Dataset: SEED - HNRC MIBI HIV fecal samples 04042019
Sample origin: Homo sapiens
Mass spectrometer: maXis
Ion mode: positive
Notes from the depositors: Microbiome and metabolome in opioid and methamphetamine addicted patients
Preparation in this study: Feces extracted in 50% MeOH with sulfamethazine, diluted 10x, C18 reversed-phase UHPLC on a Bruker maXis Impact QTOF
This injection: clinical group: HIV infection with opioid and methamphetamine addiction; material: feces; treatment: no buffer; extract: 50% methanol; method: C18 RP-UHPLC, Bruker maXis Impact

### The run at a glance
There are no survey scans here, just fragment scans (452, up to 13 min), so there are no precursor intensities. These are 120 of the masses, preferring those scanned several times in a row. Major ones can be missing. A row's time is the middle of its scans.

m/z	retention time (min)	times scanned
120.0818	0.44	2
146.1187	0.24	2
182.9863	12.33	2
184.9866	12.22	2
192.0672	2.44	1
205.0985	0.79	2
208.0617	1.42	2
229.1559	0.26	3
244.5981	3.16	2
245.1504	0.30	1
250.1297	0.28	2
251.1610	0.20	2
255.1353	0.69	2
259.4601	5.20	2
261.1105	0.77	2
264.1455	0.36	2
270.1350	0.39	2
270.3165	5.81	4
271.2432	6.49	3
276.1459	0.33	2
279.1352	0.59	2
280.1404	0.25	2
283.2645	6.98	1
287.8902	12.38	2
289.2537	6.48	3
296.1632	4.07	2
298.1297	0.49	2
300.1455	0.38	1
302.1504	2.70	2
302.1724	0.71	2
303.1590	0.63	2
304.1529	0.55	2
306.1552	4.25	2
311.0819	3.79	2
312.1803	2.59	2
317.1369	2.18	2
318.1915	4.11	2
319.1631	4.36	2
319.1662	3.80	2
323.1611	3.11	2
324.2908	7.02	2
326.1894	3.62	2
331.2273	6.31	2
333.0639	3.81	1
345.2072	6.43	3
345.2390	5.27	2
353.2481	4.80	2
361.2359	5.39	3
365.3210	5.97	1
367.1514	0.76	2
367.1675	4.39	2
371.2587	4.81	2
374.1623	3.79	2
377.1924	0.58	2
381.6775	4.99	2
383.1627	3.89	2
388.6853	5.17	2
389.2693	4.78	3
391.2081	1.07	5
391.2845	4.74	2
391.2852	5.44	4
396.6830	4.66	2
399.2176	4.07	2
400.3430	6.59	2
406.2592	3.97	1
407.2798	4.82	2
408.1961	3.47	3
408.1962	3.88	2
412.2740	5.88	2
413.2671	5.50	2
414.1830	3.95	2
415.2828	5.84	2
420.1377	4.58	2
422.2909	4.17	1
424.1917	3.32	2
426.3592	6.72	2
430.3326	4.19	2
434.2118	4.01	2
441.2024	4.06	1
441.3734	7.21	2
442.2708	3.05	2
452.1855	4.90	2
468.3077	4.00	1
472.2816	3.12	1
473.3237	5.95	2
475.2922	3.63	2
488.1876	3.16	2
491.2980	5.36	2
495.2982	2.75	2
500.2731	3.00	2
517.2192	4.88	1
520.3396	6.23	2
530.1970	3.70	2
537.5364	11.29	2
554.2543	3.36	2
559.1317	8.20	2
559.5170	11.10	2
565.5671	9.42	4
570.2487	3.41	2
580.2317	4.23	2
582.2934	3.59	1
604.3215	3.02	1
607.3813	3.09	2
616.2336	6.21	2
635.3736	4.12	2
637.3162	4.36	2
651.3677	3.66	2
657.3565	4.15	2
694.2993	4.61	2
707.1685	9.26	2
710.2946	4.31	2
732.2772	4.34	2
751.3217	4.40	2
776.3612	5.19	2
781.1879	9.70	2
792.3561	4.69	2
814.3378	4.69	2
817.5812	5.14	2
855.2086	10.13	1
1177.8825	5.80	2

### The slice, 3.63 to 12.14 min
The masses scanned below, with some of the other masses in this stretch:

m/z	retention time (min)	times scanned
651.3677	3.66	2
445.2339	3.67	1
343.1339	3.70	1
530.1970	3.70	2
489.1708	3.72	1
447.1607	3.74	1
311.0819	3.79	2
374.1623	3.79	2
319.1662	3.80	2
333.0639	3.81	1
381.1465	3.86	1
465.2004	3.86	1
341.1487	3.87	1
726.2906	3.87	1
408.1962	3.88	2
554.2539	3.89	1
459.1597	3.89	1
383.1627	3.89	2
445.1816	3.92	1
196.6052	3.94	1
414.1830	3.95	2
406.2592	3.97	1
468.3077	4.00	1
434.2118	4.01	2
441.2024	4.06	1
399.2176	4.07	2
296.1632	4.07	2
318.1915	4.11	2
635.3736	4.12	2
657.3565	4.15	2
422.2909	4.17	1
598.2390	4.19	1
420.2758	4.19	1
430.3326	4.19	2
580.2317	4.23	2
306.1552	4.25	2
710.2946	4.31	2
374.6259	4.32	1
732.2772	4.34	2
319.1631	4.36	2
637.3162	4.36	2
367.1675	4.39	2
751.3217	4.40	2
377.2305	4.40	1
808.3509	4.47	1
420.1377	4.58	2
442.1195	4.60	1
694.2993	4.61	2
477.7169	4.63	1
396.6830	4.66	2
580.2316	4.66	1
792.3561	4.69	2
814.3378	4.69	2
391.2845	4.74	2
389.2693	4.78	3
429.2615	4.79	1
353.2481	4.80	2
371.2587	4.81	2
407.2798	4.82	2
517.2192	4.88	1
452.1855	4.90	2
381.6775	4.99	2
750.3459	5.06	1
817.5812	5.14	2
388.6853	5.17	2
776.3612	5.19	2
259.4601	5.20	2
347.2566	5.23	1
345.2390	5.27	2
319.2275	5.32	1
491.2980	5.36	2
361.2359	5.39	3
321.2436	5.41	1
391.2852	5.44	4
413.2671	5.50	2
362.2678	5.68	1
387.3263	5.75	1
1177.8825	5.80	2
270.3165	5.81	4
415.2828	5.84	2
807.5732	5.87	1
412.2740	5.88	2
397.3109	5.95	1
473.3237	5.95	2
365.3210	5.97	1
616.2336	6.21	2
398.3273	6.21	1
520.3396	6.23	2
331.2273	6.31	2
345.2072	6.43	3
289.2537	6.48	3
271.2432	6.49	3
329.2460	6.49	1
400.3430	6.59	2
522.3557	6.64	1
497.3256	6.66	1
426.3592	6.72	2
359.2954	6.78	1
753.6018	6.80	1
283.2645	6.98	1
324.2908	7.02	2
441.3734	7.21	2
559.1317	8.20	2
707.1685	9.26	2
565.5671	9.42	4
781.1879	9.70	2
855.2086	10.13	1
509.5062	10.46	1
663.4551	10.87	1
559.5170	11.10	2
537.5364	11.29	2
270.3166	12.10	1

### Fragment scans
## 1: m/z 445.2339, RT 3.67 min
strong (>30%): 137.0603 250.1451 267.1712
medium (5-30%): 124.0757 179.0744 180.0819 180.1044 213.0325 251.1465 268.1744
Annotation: [M+H]+ of C24H32N2O6; best candidate, uncertain: JBIR-94, COc1cc(CCC(=O)NCCCCNC(=O)CCc2ccc(O)c(OC)c2)ccc1O. (p = 0.65). Class: Phenols.
Peaks:
- 124.0757 = C7H10NO+
- 137.0603 = C8H9O2+
- 179.0744 = C13H9N+•
- 180.0819 = C13H10N+
- 250.1451 = C14H20NO3+
- 267.1712 = C14H23N2O3+
Structure candidates for C24H32N2O6 [M+H]+, most likely first:
- JBIR-94, COc1cc(CCC(=O)NCCCCNC(=O)CCc2ccc(O)c(OC)c2)ccc1O: 0.65
- something else: 0.35

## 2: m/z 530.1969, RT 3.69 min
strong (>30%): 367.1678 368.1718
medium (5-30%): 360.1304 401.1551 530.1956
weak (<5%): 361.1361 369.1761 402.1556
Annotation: Likely CC(=O)NC(CSC(CC#N)c1cc(C)c(Nc2ccnc(Nc3ccc(C#N)cc3)n2)c(C)c1)C(=O)O (C27H27N7O3S, [M+H]+). (p = 0.79).
Peaks:
- 360.1304 = C20H18N5S+
- 367.1678 = C22H19N6+ (*C(CC#N)c1cc(C)c(Nc2ccnc(Nc3ccc(C#N)cc3)n2)c(C)c1)
- 530.1956 = precursor
Structure candidates for C27H27N7O3S [M+H]+, most likely first:
- CC(=O)NC(CSC(CC#N)c1cc(C)c(Nc2ccnc(Nc3ccc(C#N)cc3)n2)c(C)c1)C(=O)O: 0.79
- something else: 0.21

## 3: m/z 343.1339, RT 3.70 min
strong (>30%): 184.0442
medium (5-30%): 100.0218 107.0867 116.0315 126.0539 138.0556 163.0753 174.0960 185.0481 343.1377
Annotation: Ion formula probably C15H23N2O5S+. (p = 0.66).
Peaks:
- 100.0218 = C4H6NS+
- 107.0867 = C8H11+
- 138.0556 = C7H8NO2+
- 174.0960 = C8H16NOS+
- 184.0442 = C8H10NO2S+
- 343.1377 = precursor

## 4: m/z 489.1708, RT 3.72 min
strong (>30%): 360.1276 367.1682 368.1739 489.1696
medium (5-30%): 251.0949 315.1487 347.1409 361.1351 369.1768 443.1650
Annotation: Mass differences fit C5H7NO3 to 360.1276. Tentative formulas, best first: C24H29N2O7S+ 0.21. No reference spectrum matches.

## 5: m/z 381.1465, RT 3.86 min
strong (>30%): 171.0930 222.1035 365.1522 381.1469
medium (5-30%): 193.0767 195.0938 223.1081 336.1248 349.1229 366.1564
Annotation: Ion formula probably C22H17N6O+. (p = 0.54).
Peaks:
- 171.0930 = C11H11N2+
- 193.0767 = C13H9N2+
- 195.0938 = C13H11N2+
- 222.1035 = C14H12N3+
- 336.1248 = C21H14N5+
- 349.1229 = C21H13N6+
- 381.1469 = precursor

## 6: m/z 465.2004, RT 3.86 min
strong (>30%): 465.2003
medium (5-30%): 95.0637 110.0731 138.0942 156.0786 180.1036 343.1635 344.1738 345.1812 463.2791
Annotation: Ion C24H30N2NaO6+, likely [M+Na]+ of C24H30N2O6; structure open. This ion alone may not settle the call. (p = 0.73).
Peaks:
- 156.0786 = C9H11NNa+
- 180.1036 = C10H14NO2+
- 343.1635 = C17H24N2NaO4+
- 465.2003 = precursor

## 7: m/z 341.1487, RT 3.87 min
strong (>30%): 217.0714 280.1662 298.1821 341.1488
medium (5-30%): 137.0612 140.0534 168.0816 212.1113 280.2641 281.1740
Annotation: Ion formula probably C17H22N2NaO4+. This scan alone may not settle the call.

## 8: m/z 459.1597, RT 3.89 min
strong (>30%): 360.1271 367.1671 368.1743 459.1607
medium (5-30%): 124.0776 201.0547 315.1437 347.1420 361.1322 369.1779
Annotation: Low-mass fragments fit 124.0776 C7H10NO+. Tentative formulas, best first: C23H27N2O6S+ 0.20. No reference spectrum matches.

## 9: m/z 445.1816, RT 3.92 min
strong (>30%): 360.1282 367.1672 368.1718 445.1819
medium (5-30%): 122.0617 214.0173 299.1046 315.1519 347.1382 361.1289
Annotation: Low-mass fragments fit 122.0617 C7H8NO+. No formula scored well. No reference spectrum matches.

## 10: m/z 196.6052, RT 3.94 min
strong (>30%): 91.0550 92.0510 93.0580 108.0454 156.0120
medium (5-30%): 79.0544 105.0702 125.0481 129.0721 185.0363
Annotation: No formula scored well. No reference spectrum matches.

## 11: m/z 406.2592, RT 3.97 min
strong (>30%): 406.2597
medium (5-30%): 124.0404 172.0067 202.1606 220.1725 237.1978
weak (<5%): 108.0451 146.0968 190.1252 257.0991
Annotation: Low-mass fragments fit 146.0968 C10H12N+. No formula scored well. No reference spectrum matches.

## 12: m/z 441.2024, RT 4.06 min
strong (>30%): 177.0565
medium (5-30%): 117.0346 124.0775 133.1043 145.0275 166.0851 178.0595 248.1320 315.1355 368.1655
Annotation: Likely Diferuloyl putrescine, COc1cc(C=CC(=O)NCCCCNC(=O)C=Cc2ccc(O)c(OC)c2)ccc1O (C24H28N2O6, [M+H]+). (p = 0.80).
Peaks:
- 117.0346 = C8H5O+
- 124.0775 = C7H10NO+
- 177.0565 = C10H9O3+ feruloyl acylium
- 315.1355 = C17H19N2O4+
Structure candidates for C24H28N2O6 [M+H]+, most likely first:
- Diferuloyl putrescine, COc1cc(C=CC(=O)NCCCCNC(=O)C=Cc2ccc(O)c(OC)c2)ccc1O: 0.80
- something else: 0.20

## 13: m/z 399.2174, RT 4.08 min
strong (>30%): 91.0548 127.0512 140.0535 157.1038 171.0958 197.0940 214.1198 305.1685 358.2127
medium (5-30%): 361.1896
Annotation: Low-mass fragments fit 91.0548 C7H7+. Commonly read as 91.0548 (benzyl or tropylium), though other structures fit. No formula scored well. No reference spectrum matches.

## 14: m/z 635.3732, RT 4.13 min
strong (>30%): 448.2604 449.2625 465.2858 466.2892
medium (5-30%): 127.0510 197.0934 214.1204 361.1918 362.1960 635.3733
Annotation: Likely CC(C)c1nc(CN(C)C(=O)NC(CCN2CCOCC2)C(=O)NC(CCC(N)Cc2ccccc2)Cc2ccccc2)cs1 (C35H50N6O3S, [M+H]+). (p = 0.77).
Peaks:
- 127.0510 = C5H7N2O2+
- 197.0934 = C9H13N2O3+
- 214.1204 = C9H16N3O3+
- 448.2604 = C27H34N3O3+
- 635.3733 = precursor
Structure candidates for C35H50N6O3S [M+H]+, most likely first:
- CC(C)c1nc(CN(C)C(=O)NC(CCN2CCOCC2)C(=O)NC(CCC(N)Cc2ccccc2)Cc2ccccc2)cs1: 0.77
- something else: 0.23

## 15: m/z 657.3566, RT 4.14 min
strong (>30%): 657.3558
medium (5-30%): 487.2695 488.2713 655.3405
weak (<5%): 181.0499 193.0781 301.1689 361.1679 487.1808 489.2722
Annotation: Comes out with scan 14, and together they fit one molecule, C35H50N6O3S, as [M+H]+ there and [M+Na]+ here. The ion is then C35H50N6NaO3S+.
Structure candidates for C35H50N6O3S [M+Na]+, most likely first:
- CC(C)c1nc(CN(C)C(=O)NC(CCN2CCOCC2)C(=O)NC(CCC(N)Cc2ccccc2)Cc2ccccc2)cs1: 0.46
- something else: 0.54

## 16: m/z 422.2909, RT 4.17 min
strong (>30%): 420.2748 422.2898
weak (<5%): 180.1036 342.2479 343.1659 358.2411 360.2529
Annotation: Ion formula probably C24H40NO5+. This ion alone may not settle the call.

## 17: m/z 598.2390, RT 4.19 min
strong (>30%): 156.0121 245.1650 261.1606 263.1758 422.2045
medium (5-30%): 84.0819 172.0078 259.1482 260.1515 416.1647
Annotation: Low-mass fragments fit 84.0819 C5H10N+. Commonly read as 84.0819 (lysine or pipecolate immonium), though other structures fit. No formula scored well. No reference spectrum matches.

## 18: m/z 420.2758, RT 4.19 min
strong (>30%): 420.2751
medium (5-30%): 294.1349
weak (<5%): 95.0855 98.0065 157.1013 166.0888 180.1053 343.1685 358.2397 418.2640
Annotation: Ion formula probably C24H38NO5+.

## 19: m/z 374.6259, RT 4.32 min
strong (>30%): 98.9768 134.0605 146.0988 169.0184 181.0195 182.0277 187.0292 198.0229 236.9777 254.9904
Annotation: No formula scored well. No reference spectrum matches.

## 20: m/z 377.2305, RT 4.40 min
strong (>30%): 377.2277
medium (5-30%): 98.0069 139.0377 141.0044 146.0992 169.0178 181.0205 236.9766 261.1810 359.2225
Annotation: Mass differences fit H2O to 359.2225. No formula scored well. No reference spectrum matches.

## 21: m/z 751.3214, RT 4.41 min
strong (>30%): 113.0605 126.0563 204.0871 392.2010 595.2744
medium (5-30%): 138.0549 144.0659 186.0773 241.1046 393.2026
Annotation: Low-mass fragments fit 144.0659 C6H10NO3+, 126.0563 C6H8NO2+. Tentative formulas, best first: C39H51N4O7S2+ 0.16. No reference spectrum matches.

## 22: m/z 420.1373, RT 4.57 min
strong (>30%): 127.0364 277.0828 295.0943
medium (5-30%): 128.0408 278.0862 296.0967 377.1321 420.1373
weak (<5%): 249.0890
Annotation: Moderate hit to Dolutegravir, CC1CCOC2Cn3cc(C(=O)NCc4ccc(F)cc4F)c(=O)c(O)c3C(=O)N12; C20H19F2N3O5 as [M+H]+. The formula is firmer than the structure.
Peaks:
- 295.0943 = C19H13F2O+
- 377.1321 = C19H19F2N2O4+
- 420.1373 = precursor

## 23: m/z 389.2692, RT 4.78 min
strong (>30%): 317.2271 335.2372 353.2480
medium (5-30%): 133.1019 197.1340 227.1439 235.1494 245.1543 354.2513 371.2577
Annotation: Likely 7-Ketodeoxycholic acid, CC(CCC(=O)O)C1CCC2C3C(=O)CC4CC(O)CCC4(C)C3CC(O)C12C (C24H38O5, [M+H-H2O]+). (p = 0.74). Class: Steroids and steroid derivatives.
Peaks:
- 133.1019 = C10H13+
- 197.1340 = C15H17+
- 227.1439 = C16H19O+
- 245.1543 = C16H21O2+
- 317.2271 = C24H29+
- 335.2372 = C24H31O+
- 353.2480 = C24H33O2+
Structure candidates, most likely first:
- 7-Ketodeoxycholic acid, CC(CCC(=O)O)C1CCC2C3C(=O)CC4CC(O)CCC4(C)C3CC(O)C12C as [M+H-H2O]+: 0.74
- 9(11),(5beta)-Cholenic acid-3alpha-ol-12-one, CC(CCC(=O)O)C1CCC2C3CCC4CC(O)CCC4(C)C3=CC(=O)C12C as [M+H]+: 0.04
- something else: 0.22

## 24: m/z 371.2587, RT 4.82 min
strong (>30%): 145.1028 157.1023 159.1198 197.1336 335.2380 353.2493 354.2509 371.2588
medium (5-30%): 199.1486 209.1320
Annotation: Comes out with scan 23, and the two masses fit one molecule, C24H38O5, as [M+H-H2O]+ there and [M+H-2H2O]+ here. So this ion is probably C24H35O3+.
Peaks:
- 145.1028 = C11H13+
- 157.1023 = C12H13+
- 197.1336 = C15H17+
- 199.1486 = C15H19+
- 335.2380 = C24H31O+
- 353.2493 = C24H33O2+
- 371.2588 = precursor

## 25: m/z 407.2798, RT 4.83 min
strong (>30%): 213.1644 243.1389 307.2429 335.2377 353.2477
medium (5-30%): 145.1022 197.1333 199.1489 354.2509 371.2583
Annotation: Comes out with scan 23, and together they fit one molecule, C24H38O5, as [M+H-H2O]+ there and [M+H]+ here. Going by this scan only: Level 2: 3-alpha-7-beta-12-keto | C24H38O5 | [M+H]+ | CC(CCC(=O)O)C1CCC2C3C(O)CC4CC(O)CCC4(C)C3CC(=O)C12C.
Peaks:
- 145.1022 = C11H13+
- 197.1333 = C15H17+
- 199.1489 = C15H19+
- 213.1644 = C16H21+
- 307.2429 = C23H31+
- 335.2377 = C24H31O+
- 353.2477 = C24H33O2+
- 371.2583 = C24H35O3+

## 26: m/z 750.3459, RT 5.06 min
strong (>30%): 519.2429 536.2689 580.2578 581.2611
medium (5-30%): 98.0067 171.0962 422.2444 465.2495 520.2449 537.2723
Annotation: Ion C38H52N7O5S2+, likely [M+H]+ of C38H51N7O5S2; structure open. (p = 0.98).
Peaks:
- 98.0067 = C4H4NS+
- 171.0962 = C8H15N2S+
Structure candidates for C38H51N7O5S2 [M+H]+, most likely first:
- CC(C)c1nc(CN(C)C(=O)NC(CCNCCO)C(=O)NC(CCC(Cc2ccccc2)NC(=O)OCc2cncs2)Cc2ccccc2)cs1: 0.47
- something else: 0.53

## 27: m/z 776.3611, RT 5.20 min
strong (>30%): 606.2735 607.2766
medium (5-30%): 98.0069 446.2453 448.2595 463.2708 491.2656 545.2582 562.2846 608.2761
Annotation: C40H53N7O5S2, [M+H]+: Cobicistat or an isomer (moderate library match). CC(C)c1nc(CN(C)C(=O)NC(CCN2CCOCC2)C(=O)NC(CCC(Cc2ccccc2)NC(=O)OCc2cncs2)Cc2ccccc2)cs1.
Peaks:
- 98.0069 = C4H4NS+

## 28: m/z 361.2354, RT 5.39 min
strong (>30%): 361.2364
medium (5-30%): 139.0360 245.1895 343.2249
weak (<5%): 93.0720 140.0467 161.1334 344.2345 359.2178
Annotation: Ion C20H34NaO4+, likely [M+Na]+ of C20H34O4; structure open. (p = 0.94).
Peaks:
- 140.0467 = C7H8O3+•
- 161.1334 = C12H17+
- 245.1895 = C15H26NaO+
- 343.2249 = C20H32NaO3+
- 344.2345 = C20H33NaO3+•
- 361.2364 = precursor

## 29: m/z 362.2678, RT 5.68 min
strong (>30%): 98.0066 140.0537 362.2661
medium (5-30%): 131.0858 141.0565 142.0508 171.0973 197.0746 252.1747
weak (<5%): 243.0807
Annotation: Low-mass fragments fit 142.0508 C6H8NO3+, 131.0858 C10H11+. No formula scored well. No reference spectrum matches.

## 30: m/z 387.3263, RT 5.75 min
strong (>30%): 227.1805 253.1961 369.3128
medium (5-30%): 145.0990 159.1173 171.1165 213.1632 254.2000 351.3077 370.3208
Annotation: The ion is C26H43O2+. This scan alone may not settle the call.

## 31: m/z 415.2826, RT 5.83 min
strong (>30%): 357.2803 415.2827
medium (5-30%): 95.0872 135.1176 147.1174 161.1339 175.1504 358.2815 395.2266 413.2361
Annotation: [M+Na]+ of C24H40O4: ChenoDeoxyCholic acid, CC(CCC(=O)O)C1CCC2C3C(O)CC4CC(O)CCC4(C)C3CCC12C, or an isomer much like it. (p = 0.93).
Peaks:
- 95.0872 = C7H11+
- 135.1176 = C10H15+
- 147.1174 = C11H15+
- 161.1339 = C12H17+
- 175.1504 = C13H19+
- 415.2827 = precursor

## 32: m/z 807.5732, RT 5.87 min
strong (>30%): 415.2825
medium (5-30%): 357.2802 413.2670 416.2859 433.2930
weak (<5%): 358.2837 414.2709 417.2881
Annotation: Appears at about the same time as scan 31, and the two masses fit one molecule, C24H40O4, as [M+Na]+ there and [2M+Na]+ here. So this ion is probably C48H80NaO8+.
Peaks:
- 413.2670 = C24H38NaO4+
- 415.2825 = C24H40NaO4+

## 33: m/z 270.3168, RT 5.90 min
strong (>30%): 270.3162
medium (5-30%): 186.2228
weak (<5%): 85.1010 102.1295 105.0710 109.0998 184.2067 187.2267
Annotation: The ion is C18H40N+. (p = 1.00). Class: Organonitrogen compounds.
Peaks:
- 85.1010 = C6H13+
- 102.1295 = C6H16N+
- 184.2067 = C12H26N+
- 186.2228 = C12H28N+
- 270.3162 = precursor

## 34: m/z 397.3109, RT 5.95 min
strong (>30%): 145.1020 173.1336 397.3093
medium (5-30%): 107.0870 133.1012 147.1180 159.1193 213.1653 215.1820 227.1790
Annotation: Low-mass fragments fit 173.1336 C13H17+, 147.1180 C11H15+, 145.1020 C11H13+, 107.0870 C8H11+. No formula scored well. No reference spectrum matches.

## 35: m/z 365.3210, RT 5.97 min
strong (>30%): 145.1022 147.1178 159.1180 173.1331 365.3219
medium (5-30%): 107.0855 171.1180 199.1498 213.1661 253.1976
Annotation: Ion formula probably C27H41+. (p = 0.79).
Peaks:
- 107.0855 = C8H11+
- 145.1022 = C11H13+
- 147.1178 = C11H15+
- 159.1180 = C12H15+
- 171.1180 = C13H15+
- 173.1331 = C13H17+
- 199.1498 = C15H19+
- 213.1661 = C16H21+
- 253.1976 = C19H25+
- 365.3219 = precursor

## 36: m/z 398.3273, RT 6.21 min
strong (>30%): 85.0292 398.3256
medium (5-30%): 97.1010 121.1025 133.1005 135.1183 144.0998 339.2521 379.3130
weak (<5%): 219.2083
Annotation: Tentative formulas, best first: C23H44NO4+ 0.54. The first would be C23H43NO4 as [M+H]+. If C23H44NO4+: fragment formulas: 135.1183 C10H15+, 121.1025 C9H13+, 97.1010 C7H13+, 85.0292 C4H5O2+. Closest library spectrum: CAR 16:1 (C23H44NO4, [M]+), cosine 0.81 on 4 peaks; too weak to name it.

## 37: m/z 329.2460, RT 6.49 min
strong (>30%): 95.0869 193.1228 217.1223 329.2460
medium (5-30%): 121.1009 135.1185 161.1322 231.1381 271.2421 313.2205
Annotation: Low-mass fragments fit 135.1185 C10H15+, 95.0869 C7H11+. Tentative formulas, best first: C20H34NaO2+ 0.32. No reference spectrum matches.

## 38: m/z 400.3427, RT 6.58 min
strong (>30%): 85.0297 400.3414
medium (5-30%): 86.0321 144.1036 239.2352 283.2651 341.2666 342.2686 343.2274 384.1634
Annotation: Tentative formulas, best first: C23H46NO4+ 0.80. If C23H46NO4+: peaks explained: 283.2651 C18H35O2+, 144.1036 C7H14NO2+, 85.0297 C4H5O2+. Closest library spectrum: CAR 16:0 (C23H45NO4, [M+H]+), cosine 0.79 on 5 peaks; too weak to name it.

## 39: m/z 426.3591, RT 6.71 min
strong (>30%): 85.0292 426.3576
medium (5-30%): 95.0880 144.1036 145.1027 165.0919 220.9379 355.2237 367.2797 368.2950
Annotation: The ion is C25H48NO4+. This scan alone may not settle the call. (p = 0.93).
Peaks:
- 85.0292 = C4H5O2+
- 144.1036 = C7H14NO2+
- 145.1027 = C11H13+
- 165.0919 = C10H13O2+
- 426.3576 = precursor

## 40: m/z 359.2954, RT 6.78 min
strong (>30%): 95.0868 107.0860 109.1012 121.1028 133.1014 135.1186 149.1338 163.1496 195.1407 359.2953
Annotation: The ion is C24H39O2+. (p = 1.00). Class: Steroids and steroid derivatives.
Peaks:
- 95.0868 = C7H11+
- 107.0860 = C8H11+
- 109.1012 = C8H13+
- 121.1028 = C9H13+
- 133.1014 = C10H13+
- 135.1186 = C10H15+
- 149.1338 = C11H17+
- 163.1496 = C12H19+
- 359.2953 = precursor

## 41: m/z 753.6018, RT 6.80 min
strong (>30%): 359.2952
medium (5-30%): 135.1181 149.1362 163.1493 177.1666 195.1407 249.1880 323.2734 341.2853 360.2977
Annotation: The ion is C48H81O6+. (p = 1.00).
Peaks:
- 135.1181 = C10H15+
- 163.1493 = C12H19+
- 249.1880 = C16H25O2+
- 323.2734 = C24H35+
- 341.2853 = C24H37O+
- 359.2952 = C24H39O2+

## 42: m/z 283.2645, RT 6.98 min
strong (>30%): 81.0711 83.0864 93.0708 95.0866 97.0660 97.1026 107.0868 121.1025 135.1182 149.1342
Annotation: Ion C18H35O2+, likely [M+H]+ of C18H34O2; structure open. (p = 0.86).
Peaks:
- 81.0711 = C6H9+
- 83.0864 = C6H11+
- 93.0708 = C7H9+
- 95.0866 = C7H11+
- 97.0660 = C6H9O+
- 97.1026 = C7H13+
- 107.0868 = C8H11+
- 121.1025 = C9H13+
- 135.1182 = C10H15+
- 149.1342 = C11H17+

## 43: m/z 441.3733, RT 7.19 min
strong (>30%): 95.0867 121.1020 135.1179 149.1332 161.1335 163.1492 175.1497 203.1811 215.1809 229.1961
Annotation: Soyaspongenol C, C30H48O2, [M+H]+, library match (level 2). SMILES CC1(C)C=CC2(C)CCC3(C)C(=CCC4C5(C)CCC(O)C(C)(CO)C5CCC43C)C2C1.
Peaks:
- 95.0867 = C7H11+
- 121.1020 = C9H13+
- 135.1179 = C10H15+
- 149.1332 = C11H17+
- 161.1335 = C12H17+
- 163.1492 = C12H19+
- 175.1497 = C13H19+
- 203.1811 = C15H23+
- 215.1809 = C16H23+
- 229.1961 = C17H25+

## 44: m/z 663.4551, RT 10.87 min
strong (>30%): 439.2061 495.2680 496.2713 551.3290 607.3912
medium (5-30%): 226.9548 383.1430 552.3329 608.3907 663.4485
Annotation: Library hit: Tris(2,4-di-tert-butylphenyl)phosphate; C42H63O4P; [M+H]+; CC(C)(C)c1ccc(OP(=O)(Oc2ccc(C(C)(C)C)cc2C(C)(C)C)Oc2ccc(C(C)(C)C)cc2C(C)(C)C)c(C(C)(C)C)c1.
Peaks:
- 383.1430 = C22H24O4P+
- 439.2061 = C26H32O4P+
- 495.2680 = C30H40O4P+
- 551.3290 = C34H48O4P+
- 607.3912 = C38H56O4P+

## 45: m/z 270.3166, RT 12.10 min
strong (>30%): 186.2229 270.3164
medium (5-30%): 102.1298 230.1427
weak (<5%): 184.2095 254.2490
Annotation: The ion is C18H40N+. (p = 0.99).
Peaks:
- 186.2229 = C12H28N+
- 270.3164 = precursor

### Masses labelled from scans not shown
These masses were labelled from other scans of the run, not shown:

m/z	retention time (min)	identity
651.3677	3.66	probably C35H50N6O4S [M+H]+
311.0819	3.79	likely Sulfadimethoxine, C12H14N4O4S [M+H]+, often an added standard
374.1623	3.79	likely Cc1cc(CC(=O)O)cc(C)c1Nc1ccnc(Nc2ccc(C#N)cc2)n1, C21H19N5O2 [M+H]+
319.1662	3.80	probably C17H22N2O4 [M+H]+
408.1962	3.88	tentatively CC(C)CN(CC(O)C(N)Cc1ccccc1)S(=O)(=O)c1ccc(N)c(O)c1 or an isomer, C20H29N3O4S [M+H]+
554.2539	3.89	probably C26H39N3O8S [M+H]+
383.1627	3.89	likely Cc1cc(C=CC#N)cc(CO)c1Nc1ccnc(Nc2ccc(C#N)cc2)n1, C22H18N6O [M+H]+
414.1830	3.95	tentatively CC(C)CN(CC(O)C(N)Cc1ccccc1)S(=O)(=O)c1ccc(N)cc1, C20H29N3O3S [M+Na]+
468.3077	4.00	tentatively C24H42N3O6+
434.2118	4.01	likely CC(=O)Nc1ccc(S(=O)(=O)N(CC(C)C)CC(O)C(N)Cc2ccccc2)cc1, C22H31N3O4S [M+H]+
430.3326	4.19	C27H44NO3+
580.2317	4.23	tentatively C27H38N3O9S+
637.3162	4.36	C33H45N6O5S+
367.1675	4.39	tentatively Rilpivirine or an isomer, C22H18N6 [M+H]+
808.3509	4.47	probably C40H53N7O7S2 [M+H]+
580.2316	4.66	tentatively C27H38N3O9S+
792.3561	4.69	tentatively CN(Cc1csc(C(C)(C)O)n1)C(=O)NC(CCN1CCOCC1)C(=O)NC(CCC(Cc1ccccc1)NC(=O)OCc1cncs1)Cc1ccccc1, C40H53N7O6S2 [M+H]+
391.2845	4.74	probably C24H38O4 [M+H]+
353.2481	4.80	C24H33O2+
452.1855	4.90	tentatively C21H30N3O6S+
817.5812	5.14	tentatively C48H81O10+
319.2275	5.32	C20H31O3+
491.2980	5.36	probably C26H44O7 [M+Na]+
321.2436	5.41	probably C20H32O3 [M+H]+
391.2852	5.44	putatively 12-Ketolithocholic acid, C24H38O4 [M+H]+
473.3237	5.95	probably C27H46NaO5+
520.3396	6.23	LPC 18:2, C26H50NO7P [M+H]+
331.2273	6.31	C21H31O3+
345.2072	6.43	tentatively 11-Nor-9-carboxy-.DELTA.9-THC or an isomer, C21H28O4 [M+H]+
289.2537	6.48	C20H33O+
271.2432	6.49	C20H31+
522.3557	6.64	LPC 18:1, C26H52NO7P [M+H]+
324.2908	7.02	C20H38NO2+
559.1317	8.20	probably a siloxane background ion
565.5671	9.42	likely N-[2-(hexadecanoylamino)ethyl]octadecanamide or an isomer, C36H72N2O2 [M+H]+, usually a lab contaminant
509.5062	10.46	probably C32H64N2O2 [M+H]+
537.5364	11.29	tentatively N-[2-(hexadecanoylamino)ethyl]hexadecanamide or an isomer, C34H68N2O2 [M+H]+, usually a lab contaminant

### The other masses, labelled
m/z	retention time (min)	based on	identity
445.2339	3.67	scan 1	tentatively JBIR-94, C24H32N2O6 [M+H]+
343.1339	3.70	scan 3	tentatively C15H23N2O5S+
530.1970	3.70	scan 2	likely CC(=O)NC(CSC(CC#N)c1cc(C)c(Nc2ccnc(Nc3ccc(C#N)cc3)n2)c(C)c1)C(=O)O, C27H27N7O3S [M+H]+
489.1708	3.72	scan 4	unlabelled
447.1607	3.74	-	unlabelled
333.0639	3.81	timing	probably [M+Na]+ of the molecule that gives 311.0819 (likely Sulfadimethoxine), often an added standard
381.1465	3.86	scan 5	tentatively C22H17N6O+
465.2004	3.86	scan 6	probably C24H30N2O6 [M+Na]+
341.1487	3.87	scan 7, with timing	probably [M+Na]+ of the molecule that gives 319.1662 (C17H22N2O4)
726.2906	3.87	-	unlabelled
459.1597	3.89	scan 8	unlabelled
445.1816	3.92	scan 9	unlabelled
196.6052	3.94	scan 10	unlabelled
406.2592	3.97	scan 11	unlabelled
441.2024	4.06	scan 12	likely Diferuloyl putrescine, C24H28N2O6 [M+H]+
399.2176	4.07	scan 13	unlabelled
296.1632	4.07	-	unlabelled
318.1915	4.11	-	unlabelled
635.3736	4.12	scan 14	likely CC(C)c1nc(CN(C)C(=O)NC(CCN2CCOCC2)C(=O)NC(CCC(N)Cc2ccccc2)Cc2ccccc2)cs1, C35H50N6O3S [M+H]+
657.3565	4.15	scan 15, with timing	probably [M+Na]+ of the molecule that gives 635.3736 (C35H50N6O3S)
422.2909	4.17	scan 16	tentatively C24H40NO5+
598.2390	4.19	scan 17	unlabelled
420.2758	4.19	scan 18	tentatively C24H38NO5+
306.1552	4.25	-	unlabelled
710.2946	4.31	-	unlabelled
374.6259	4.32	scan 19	unlabelled
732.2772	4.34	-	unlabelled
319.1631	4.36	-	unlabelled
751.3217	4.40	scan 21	unlabelled
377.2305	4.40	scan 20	unlabelled
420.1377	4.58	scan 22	tentatively Dolutegravir or an isomer, C20H19F2N3O5 [M+H]+
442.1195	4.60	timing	probably [M+Na]+ of the molecule that gives 420.1377 (tentatively Dolutegravir or an isomer)
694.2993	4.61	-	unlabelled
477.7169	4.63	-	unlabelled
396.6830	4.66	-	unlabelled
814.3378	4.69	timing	probably [M+Na]+ of the molecule that gives 792.3561 (C40H53N7O6S2)
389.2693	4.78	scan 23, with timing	likely 7-Ketodeoxycholic acid, C24H38O5 [M+H-H2O]+, though it may just be [M+H-H2O]+ of the molecule that gives 407.2798 (putatively 3-alpha-7-beta-12-keto)
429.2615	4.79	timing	probably [M+Na]+ of the molecule that gives 407.2798 (putatively 3-alpha-7-beta-12-keto)
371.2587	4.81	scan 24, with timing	probably [M+H-2H2O]+ of the molecule that gives 407.2798 (putatively 3-alpha-7-beta-12-keto)
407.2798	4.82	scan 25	putatively 3-alpha-7-beta-12-keto, C24H38O5 [M+H]+
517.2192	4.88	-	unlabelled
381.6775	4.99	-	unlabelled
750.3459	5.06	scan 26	probably C38H51N7O5S2 [M+H]+
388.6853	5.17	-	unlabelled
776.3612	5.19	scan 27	tentatively Cobicistat or an isomer, C40H53N7O5S2 [M+H]+
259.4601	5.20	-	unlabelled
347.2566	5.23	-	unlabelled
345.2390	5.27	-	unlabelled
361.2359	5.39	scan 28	probably C20H34O4 [M+Na]+
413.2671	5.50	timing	probably [M+Na]+ of the molecule that gives 391.2852 (putatively 12-Ketolithocholic acid)
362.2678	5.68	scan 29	unlabelled
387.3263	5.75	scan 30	probably C26H43O2+
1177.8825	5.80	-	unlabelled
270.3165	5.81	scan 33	C18H40N+
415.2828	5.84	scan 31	ChenoDeoxyCholic acid or an isomer, C24H40O4 [M+Na]+
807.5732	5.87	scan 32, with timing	probably [2M+Na]+ of the molecule that gives 415.2828 (ChenoDeoxyCholic acid or an isomer)
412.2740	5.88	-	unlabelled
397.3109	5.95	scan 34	unlabelled
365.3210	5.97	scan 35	tentatively C27H41+
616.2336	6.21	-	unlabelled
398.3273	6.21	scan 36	unlabelled
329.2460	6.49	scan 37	unlabelled
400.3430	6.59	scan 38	unlabelled
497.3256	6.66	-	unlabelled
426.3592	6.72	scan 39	probably C25H48NO4+
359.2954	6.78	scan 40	C24H39O2+
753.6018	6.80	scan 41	C48H81O6+
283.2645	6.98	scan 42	probably C18H34O2 [M+H]+
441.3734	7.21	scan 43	putatively Soyaspongenol C, C30H48O2 [M+H]+
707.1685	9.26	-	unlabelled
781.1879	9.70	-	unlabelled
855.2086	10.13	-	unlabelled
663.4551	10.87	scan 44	putatively Tris(2,4-di-tert-butylphenyl)phosphate, C42H63O4P [M+H]+, usually a lab contaminant
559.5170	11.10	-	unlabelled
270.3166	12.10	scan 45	C18H40N+

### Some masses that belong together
- At 3.79 min, 2 masses probably come from one molecule, likely Sulfadimethoxine (C12H14N4O4S), often an added standard: 311.0819 [M+H]+ and 333.0639 [M+Na]+.
- At 3.80 min, 2 masses probably come from one molecule, C17H22N2O4: 319.1662 [M+H]+ and 341.1487 [M+Na]+.
- At 4.12 min, 2 masses probably come from one molecule, likely CC(C)c1nc(CN(C)C(=O)NC(CCN2CCOCC2)C(=O)NC(CCC(N)Cc2ccccc2)Cc2ccccc2)cs1 (C35H50N6O3S): 635.3736 [M+H]+ and 657.3565 [M+Na]+.
- At 4.58 min, 2 masses probably come from one molecule, tentatively Dolutegravir or an isomer (C20H19F2N3O5): 420.1377 [M+H]+ and 442.1195 [M+Na]+.
- At 4.69 min, 2 masses probably come from one molecule, tentatively CN(Cc1csc(C(C)(C)O)n1)C(=O)NC(CCN1CCOCC1)C(=O)NC(CCC(Cc1ccccc1)NC(=O)OCc1cncs1)Cc1ccccc1 (C40H53N7O6S2): 792.3561 [M+H]+ and 814.3378 [M+Na]+.
- At 4.82 min, 3 masses probably come from one molecule, putatively 3-alpha-7-beta-12-keto (C24H38O5): 407.2798 [M+H]+, 429.2615 [M+Na]+ and 371.2587 [M+H-2H2O]+.
- At 5.44 min, 2 masses probably come from one molecule, putatively 12-Ketolithocholic acid (C24H38O4): 391.2852 [M+H]+ and 413.2671 [M+Na]+.
- At 5.84 min, 2 masses probably come from one molecule, ChenoDeoxyCholic acid or an isomer (C24H40O4): 415.2828 [M+Na]+ and 807.5732 [2M+Na]+.